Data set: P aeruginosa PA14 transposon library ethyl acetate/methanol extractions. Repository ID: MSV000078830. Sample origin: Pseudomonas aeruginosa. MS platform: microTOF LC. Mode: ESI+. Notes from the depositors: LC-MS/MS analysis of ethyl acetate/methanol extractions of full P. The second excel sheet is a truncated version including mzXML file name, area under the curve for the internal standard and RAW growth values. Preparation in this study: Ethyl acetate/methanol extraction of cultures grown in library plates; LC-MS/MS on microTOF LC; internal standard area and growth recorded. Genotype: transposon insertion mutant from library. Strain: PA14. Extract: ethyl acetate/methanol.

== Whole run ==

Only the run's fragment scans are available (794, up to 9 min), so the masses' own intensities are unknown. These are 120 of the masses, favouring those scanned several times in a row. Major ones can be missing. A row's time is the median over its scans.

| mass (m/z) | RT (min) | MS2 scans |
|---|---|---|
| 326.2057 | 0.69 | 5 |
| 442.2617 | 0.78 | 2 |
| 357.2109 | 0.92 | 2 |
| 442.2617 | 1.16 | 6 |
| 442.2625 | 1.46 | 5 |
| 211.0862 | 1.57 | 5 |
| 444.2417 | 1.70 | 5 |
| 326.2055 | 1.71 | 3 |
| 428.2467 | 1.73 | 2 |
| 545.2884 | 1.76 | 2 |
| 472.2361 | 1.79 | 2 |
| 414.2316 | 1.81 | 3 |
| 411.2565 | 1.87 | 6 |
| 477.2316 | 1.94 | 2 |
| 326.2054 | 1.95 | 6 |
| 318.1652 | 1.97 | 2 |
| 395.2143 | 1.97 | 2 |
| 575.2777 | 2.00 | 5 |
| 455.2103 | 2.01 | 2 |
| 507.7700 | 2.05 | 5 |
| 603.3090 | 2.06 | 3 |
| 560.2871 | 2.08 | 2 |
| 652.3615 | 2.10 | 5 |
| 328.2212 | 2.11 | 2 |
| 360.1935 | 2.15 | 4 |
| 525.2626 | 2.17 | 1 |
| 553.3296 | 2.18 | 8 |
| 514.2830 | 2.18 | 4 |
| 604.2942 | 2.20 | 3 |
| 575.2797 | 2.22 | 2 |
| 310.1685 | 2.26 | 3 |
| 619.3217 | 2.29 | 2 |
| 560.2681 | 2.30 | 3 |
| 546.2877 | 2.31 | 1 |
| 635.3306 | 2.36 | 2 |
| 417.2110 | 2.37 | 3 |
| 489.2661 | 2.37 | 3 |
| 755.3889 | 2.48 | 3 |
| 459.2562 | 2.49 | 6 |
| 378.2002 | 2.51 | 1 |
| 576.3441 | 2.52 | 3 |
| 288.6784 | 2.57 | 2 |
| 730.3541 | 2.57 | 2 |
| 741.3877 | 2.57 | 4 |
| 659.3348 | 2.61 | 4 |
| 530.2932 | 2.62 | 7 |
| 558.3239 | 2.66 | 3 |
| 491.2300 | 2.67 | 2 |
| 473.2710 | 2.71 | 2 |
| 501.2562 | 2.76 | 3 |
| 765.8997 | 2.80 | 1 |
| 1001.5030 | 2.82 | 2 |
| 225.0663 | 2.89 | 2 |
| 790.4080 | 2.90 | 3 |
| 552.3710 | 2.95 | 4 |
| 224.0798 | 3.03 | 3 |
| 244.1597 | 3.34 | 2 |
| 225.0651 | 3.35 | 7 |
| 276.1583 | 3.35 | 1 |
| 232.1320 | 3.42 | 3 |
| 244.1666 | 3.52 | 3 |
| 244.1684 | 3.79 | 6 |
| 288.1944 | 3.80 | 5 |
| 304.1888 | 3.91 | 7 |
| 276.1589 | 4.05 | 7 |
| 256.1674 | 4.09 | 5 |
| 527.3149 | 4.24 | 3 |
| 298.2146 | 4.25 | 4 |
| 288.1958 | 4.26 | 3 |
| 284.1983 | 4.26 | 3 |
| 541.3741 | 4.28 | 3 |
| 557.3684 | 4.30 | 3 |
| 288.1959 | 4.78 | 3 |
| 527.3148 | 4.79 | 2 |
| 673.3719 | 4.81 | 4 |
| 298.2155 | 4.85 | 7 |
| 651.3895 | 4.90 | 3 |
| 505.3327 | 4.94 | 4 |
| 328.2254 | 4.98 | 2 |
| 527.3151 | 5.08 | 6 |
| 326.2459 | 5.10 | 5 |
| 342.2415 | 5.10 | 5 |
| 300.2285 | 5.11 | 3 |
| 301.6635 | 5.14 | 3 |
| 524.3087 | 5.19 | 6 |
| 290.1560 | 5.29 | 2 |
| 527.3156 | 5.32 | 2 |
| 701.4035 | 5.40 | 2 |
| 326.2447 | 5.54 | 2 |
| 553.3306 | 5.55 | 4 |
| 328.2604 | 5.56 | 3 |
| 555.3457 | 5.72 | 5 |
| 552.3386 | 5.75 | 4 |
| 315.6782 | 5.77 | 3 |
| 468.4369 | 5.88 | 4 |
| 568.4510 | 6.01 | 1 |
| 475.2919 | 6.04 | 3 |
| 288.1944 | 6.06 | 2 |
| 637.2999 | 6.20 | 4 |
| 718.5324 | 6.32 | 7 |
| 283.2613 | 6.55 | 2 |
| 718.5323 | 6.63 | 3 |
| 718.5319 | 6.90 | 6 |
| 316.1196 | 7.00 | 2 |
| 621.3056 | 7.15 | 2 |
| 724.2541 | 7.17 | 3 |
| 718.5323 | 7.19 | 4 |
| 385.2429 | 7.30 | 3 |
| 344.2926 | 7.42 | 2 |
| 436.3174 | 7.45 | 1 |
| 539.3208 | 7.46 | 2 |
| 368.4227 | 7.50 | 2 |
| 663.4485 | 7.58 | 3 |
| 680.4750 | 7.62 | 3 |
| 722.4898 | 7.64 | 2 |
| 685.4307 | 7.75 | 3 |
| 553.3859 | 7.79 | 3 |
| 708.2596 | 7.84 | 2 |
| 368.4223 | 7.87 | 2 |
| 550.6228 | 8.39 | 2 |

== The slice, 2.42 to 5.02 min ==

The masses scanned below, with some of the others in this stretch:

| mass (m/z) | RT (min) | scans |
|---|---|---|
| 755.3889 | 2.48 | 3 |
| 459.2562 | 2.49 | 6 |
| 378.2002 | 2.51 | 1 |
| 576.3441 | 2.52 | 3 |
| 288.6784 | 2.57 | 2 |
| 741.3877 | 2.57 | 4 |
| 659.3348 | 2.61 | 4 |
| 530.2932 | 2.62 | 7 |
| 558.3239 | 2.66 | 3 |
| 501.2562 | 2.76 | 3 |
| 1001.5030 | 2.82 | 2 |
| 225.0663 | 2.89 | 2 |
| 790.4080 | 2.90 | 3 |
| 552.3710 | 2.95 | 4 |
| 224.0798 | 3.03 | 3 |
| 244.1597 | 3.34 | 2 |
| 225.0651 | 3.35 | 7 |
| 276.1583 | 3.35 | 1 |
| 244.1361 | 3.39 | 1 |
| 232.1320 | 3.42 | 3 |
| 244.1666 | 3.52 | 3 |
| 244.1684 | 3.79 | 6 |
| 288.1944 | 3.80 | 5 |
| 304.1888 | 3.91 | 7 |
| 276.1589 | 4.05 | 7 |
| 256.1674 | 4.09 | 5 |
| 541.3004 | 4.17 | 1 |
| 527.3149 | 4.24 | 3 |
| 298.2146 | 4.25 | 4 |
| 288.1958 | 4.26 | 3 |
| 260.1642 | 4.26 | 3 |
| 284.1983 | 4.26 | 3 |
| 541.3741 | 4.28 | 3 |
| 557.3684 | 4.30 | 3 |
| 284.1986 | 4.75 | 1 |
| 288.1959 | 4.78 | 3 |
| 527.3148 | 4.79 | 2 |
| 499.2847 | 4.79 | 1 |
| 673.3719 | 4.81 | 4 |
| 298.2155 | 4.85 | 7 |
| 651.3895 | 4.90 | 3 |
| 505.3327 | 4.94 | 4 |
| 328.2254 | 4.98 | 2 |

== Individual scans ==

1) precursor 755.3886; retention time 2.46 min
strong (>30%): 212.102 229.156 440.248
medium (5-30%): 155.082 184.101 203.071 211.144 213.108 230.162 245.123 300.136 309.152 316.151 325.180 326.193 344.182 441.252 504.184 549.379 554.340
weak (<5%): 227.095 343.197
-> C33H55N8O12+; most likely C33H54N8O12 as [M+H]+. No structure assigned. Estimated probability 0.70.
Peaks:
- 227.095 C12H11N4O+
- 212.102 C9H14N3O3+
- 211.144 C11H19N2O2+
- 203.071 C12H11O3+
- 155.082 C7H11N2O2+

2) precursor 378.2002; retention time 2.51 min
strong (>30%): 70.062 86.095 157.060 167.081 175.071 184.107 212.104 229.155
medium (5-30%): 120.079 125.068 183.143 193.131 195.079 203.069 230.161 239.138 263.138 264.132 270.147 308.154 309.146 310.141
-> Reads as magnesium adduct ion (MgC18H30N2O5+). Estimated probability 0.60.

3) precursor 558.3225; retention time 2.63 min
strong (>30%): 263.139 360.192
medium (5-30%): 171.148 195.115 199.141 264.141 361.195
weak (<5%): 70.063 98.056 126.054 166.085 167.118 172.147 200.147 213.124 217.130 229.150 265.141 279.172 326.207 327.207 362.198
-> Likely CC(C)C(N)C(=O)NC(C(=O)N1CCCC1C(=O)N1CCCC1C(=O)NC(Cc1ccccc1)C(=O)O)C(C)C or a close isomer (C29H43N5O6, [M+H]+). Estimated probability 0.78. Likely class: Polypeptides.
Peaks:
- 360.192 C19H26N3O4+ (C10H18N2O2 lost)
- 263.139 C14H19N2O3+
- 171.148 C9H19N2O+
- 70.063 C4H8N+

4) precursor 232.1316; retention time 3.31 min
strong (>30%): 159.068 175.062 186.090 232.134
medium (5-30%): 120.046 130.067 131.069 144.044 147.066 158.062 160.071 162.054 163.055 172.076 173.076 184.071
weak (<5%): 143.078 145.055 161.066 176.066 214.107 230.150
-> [M+H]+ of C14H17NO2; best candidate, uncertain: 1-hydroxy-2-pentylquinolin-4-one, CCCCCc1cc(=O)c2ccccc2n1O. Estimated probability 0.57. Likely class: Quinolines and derivatives.
Chance of each structure for C14H17NO2 [M+H]+:
- 1-hydroxy-2-pentylquinolin-4-one, CCCCCc1cc(=O)c2ccccc2n1O (0.57)
- not listed (0.43)
Peaks:
- 232.134 C14H18NO2+ (precursor)
- 186.090 C12H12NO+ (C2H6O lost)
- 172.076 C11H10NO+ (C3H8O lost)
- 162.054 C9H8NO2+ (C5H10 lost)
- 158.062 C10H8NO+ (C4H10O lost)
- 144.044 C9H6NO+ (C5H12O lost)

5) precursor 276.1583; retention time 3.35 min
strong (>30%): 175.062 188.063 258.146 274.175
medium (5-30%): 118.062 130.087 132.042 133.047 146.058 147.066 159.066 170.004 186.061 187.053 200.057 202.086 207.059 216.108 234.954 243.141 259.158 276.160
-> Ion formula probably C16H22NO3+. A better scan would help confirm this. Some main peaks are unassigned, so the spectrum may be mixed.

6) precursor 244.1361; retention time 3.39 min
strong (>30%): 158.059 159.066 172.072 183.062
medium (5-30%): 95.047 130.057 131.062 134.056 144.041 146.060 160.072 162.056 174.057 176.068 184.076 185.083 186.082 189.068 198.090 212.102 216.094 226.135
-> Ion formula probably C15H18NO2+. A better scan would help confirm this. Estimated probability 0.81.
Peaks:
- 198.090 C13H12NO+ (C2H6O lost)
- 184.076 C12H10NO+ (C3H8O lost)
- 174.057 C10H8NO2+ (C5H10 lost)
- 162.056 C9H8NO2+ (C6H10 lost)
- 158.059 C10H8NO+ (C5H10O lost)
- 146.060 C9H8NO+ (C6H10O lost)
- 95.047 C6H7O+ (C9H11NO lost)

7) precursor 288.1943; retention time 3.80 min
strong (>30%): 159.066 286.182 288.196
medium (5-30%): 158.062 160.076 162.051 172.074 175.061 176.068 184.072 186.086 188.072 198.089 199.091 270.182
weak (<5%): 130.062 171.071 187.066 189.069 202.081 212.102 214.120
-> Ion formula C18H26NO2+; adduct and structure open.

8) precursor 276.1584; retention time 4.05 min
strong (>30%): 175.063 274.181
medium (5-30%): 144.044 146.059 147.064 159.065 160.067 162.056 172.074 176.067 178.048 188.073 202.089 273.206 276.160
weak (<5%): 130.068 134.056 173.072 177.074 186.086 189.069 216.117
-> Ion formula C16H22NO3+; adduct and structure open.

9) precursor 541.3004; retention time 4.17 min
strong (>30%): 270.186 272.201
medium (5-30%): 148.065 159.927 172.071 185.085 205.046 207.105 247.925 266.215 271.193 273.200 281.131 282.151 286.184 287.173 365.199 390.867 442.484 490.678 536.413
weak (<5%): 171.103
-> Ion formula probably C32H42N2NaO4+. Another ion of the same compound would help confirm this. Estimated probability 0.71.
Peaks:
- 365.199 C24H26N2Na+ (C8H16O4 lost)
- 286.184 C18H24NO2+
- 282.151 C18H20NO2+
- 205.046 C9H10NaO4+
- 171.103 C9H15O3+

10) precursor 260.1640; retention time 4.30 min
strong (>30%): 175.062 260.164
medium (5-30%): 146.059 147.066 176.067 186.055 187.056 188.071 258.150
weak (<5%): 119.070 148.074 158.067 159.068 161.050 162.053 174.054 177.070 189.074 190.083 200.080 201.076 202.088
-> C16H22NO2+; most likely C16H21NO2 as [M+H]+. No structure assigned. Estimated probability 0.78.
Chance of each structure for C16H21NO2 [M+H]+:
- 2-heptyl-3-hydroxy-4(1H)-Quinolone, CCCCCCCc1nc2ccccc2c(O)c1O (0.38)
- not listed (0.62)
Peaks:
- 260.164 C16H22NO2+ (precursor)
- 202.088 C12H12NO2+ (C4H10 lost)
- 188.071 C11H10NO2+ (C5H12 lost)
- 146.059 C9H8NO+ (C7H14O lost)

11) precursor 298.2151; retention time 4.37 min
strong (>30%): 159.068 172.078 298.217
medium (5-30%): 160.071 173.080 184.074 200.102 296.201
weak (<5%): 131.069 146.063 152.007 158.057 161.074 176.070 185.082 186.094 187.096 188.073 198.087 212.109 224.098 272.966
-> Ion formula probably C20H28NO+. A better scan would help confirm this.

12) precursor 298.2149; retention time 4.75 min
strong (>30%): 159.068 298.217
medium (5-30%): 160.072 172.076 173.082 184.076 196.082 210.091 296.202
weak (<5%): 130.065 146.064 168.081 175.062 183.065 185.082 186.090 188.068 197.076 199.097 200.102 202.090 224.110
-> C20H28NO+; most likely C20H27NO as [M+H]+. No structure assigned. Estimated probability 0.96. Likely class: Quinolines and derivatives.
Peaks:
- 298.217 C20H28NO+ (precursor)
- 186.090 C12H12NO+ (C8H16 lost)
- 184.076 C12H10NO+ (C8H18 lost)
- 172.076 C11H10NO+ (C9H18 lost)
- 168.081 C12H10N+ (C8H18O lost)
- 130.065 C9H8N+ (C11H20O lost)

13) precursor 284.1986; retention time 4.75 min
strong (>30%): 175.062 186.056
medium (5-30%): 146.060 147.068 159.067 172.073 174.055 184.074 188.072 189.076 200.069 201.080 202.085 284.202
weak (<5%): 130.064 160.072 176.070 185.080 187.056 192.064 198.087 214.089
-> Reads as calcium adduct ion (CaC13H30N3O+). Estimated probability 0.91.

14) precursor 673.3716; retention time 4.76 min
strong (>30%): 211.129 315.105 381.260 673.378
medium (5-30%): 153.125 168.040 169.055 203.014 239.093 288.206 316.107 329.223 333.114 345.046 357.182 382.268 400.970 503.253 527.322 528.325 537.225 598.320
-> Ion formula probably C32H58NaO13+. Estimated probability 0.58.
Chance of each structure for C32H58O13 [M+Na]+:
- Rha-Rha-C10-C10, CCCCCCCC(CC(=O)O)OC(=O)CC(CCCCCCC)OC1OC(C)C(O)C(O)C1OC1OC(C)C(O)C(O)C1O (0.38)
- CCCCCCCC(CC(=O)O)OC(=O)CC(CCCCCCC)OC1OC(C)C(O)C(OC2OC(C)C(O)C(O)C2O)C1O (0.04)
- CCCCCCCC(CC(=O)O)OC(=O)CC(CCCCCCC)OC1(OC2OC(C)C(O)C(O)C2O)COC(C)C(O)C1O (0.04)
- not listed (0.54)
Peaks:
- 673.378 C32H58NaO13+ (precursor)
- 503.253 C24H39O11+
- 239.093 C12H15O5+
- 211.129 C10H20NaO3+
- 153.125 C8H18NaO+

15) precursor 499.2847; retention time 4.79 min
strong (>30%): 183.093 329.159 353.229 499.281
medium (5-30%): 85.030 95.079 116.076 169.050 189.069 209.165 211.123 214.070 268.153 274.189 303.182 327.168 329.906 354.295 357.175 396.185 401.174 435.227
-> [M+Na]+ of C24H44O9; a weak lead is CCCCCCCC(CC(=O)O)OC(=O)CC(CCCCC)OC1OC(C)C(O)C(O)C1O or something close to it. Estimated probability 0.51. Likely class: Fatty Acyls. A better scan would help confirm this.
Chance of each structure for C24H44O9 [M+Na]+:
- CCCCCCCC(CC(=O)O)OC(=O)CC(CCCCC)OC1OC(C)C(O)C(O)C1O (0.22)
- not listed (0.78)
Peaks:
- 401.174 C17H30NaO9+ (C7H14 lost)
- 353.229 C18H34NaO5+ (C6H10O4 lost)
- 327.168 C13H27O9+ (C11H17Na lost)
- 303.182 C15H27O6+ (C9H17NaO3 lost)
- 169.050 C8H9O4+
- 85.030 C4H5O2+

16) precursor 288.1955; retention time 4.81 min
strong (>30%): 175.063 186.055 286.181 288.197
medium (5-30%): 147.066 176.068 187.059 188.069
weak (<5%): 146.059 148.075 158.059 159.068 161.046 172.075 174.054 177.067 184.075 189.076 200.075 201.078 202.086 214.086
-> Ion formula C18H26NO2+; adduct and structure open.

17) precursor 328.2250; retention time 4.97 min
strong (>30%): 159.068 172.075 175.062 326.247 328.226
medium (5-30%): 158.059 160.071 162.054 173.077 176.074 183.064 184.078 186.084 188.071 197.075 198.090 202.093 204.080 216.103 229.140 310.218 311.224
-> Ion formula probably C21H30NO2+. A better scan would help confirm this. Estimated probability 0.68.
Peaks:
- 328.226 C21H30NO2+ (precursor)
- 310.218 C21H28NO+ (H2O lost)
- 216.103 C13H14NO2+ (C8H16 lost)
- 198.090 C13H12NO+ (C8H18O lost)
- 188.071 C11H10NO2+ (C10H20 lost)
- 172.075 C11H10NO+ (C10H20O lost)
- 162.054 C9H8NO2+ (C12H22 lost)
- 158.059 C10H8NO+ (C11H22O lost)

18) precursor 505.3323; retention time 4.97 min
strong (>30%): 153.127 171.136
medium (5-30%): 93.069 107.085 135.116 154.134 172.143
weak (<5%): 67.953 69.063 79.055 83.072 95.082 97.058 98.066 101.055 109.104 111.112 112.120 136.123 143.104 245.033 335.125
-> [M+H]+ of C26H48O9; a weak lead is Rha-C10-C10, CCCCCCCC(CC(=O)O)OC(=O)CC(CCCCCCC)OC1OC(C)C(O)C(O)C1O or something close to it. Estimated probability 0.69. Likely class: Fatty Acyls.
Peaks:
- 171.136 C10H19O2+
- 153.127 C10H17O+
- 135.116 C10H15+
- 107.085 C8H11+
- 93.069 C7H9+

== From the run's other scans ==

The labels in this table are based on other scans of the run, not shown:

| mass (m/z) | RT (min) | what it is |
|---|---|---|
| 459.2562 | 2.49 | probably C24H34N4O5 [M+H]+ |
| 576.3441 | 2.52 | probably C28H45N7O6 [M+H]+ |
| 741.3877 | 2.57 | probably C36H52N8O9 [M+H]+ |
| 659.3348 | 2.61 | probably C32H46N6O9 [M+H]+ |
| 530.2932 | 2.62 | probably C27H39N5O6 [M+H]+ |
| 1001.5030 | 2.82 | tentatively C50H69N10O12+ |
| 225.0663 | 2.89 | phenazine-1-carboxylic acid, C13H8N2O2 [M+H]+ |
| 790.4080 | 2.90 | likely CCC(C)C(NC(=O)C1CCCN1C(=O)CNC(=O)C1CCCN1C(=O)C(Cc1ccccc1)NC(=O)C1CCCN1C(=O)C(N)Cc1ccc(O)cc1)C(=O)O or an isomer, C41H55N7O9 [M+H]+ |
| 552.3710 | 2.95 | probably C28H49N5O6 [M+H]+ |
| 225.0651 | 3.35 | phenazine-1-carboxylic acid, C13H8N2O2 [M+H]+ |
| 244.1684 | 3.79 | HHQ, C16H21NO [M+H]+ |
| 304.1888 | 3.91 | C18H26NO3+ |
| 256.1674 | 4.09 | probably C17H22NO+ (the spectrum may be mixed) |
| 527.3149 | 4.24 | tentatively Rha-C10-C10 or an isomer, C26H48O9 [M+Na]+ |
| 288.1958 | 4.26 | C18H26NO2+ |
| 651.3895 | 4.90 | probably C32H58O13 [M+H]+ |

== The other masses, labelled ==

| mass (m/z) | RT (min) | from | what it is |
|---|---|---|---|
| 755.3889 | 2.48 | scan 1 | probably C33H54N8O12 [M+H]+ |
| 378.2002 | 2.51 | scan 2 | probably a magnesium adduct ion |
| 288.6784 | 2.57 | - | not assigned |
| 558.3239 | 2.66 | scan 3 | likely CC(C)C(N)C(=O)NC(C(=O)N1CCCC1C(=O)N1CCCC1C(=O)NC(Cc1ccccc1)C(=O)O)C(C)C or an isomer, C29H43N5O6 [M+H]+ |
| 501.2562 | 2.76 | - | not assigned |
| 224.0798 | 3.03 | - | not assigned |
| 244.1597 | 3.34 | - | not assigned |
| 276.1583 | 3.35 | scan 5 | tentatively C16H22NO3+ (the spectrum may be mixed) |
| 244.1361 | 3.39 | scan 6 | tentatively C15H18NO2+ |
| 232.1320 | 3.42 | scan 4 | tentatively 1-hydroxy-2-pentylquinolin-4-one, C14H17NO2 [M+H]+ |
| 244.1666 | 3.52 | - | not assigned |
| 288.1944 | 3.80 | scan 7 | probably C18H26NO2+ |
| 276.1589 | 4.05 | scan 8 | probably C16H22NO3+ |
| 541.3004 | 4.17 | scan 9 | tentatively C32H42N2NaO4+ |
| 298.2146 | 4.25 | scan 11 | tentatively C20H28NO+ |
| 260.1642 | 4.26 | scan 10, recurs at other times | probably C16H21NO2 [M+H]+ (perhaps background, or a peak's tail) |
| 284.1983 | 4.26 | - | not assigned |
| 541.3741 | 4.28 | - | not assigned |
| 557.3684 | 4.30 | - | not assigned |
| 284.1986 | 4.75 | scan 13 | probably a calcium adduct ion |
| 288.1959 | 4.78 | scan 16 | probably C18H26NO2+ |
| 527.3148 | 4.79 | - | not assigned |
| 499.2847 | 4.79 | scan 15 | tentatively CCCCCCCC(CC(=O)O)OC(=O)CC(CCCCC)OC1OC(C)C(O)C(O)C1O or an isomer, C24H44O9 [M+Na]+ |
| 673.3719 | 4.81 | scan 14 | tentatively C32H58NaO13+ |
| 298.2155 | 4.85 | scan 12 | probably C20H27NO [M+H]+ |
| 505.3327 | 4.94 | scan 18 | tentatively Rha-C10-C10 or an isomer, C26H48O9 [M+H]+ |
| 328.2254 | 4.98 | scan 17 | tentatively C21H30NO2+ |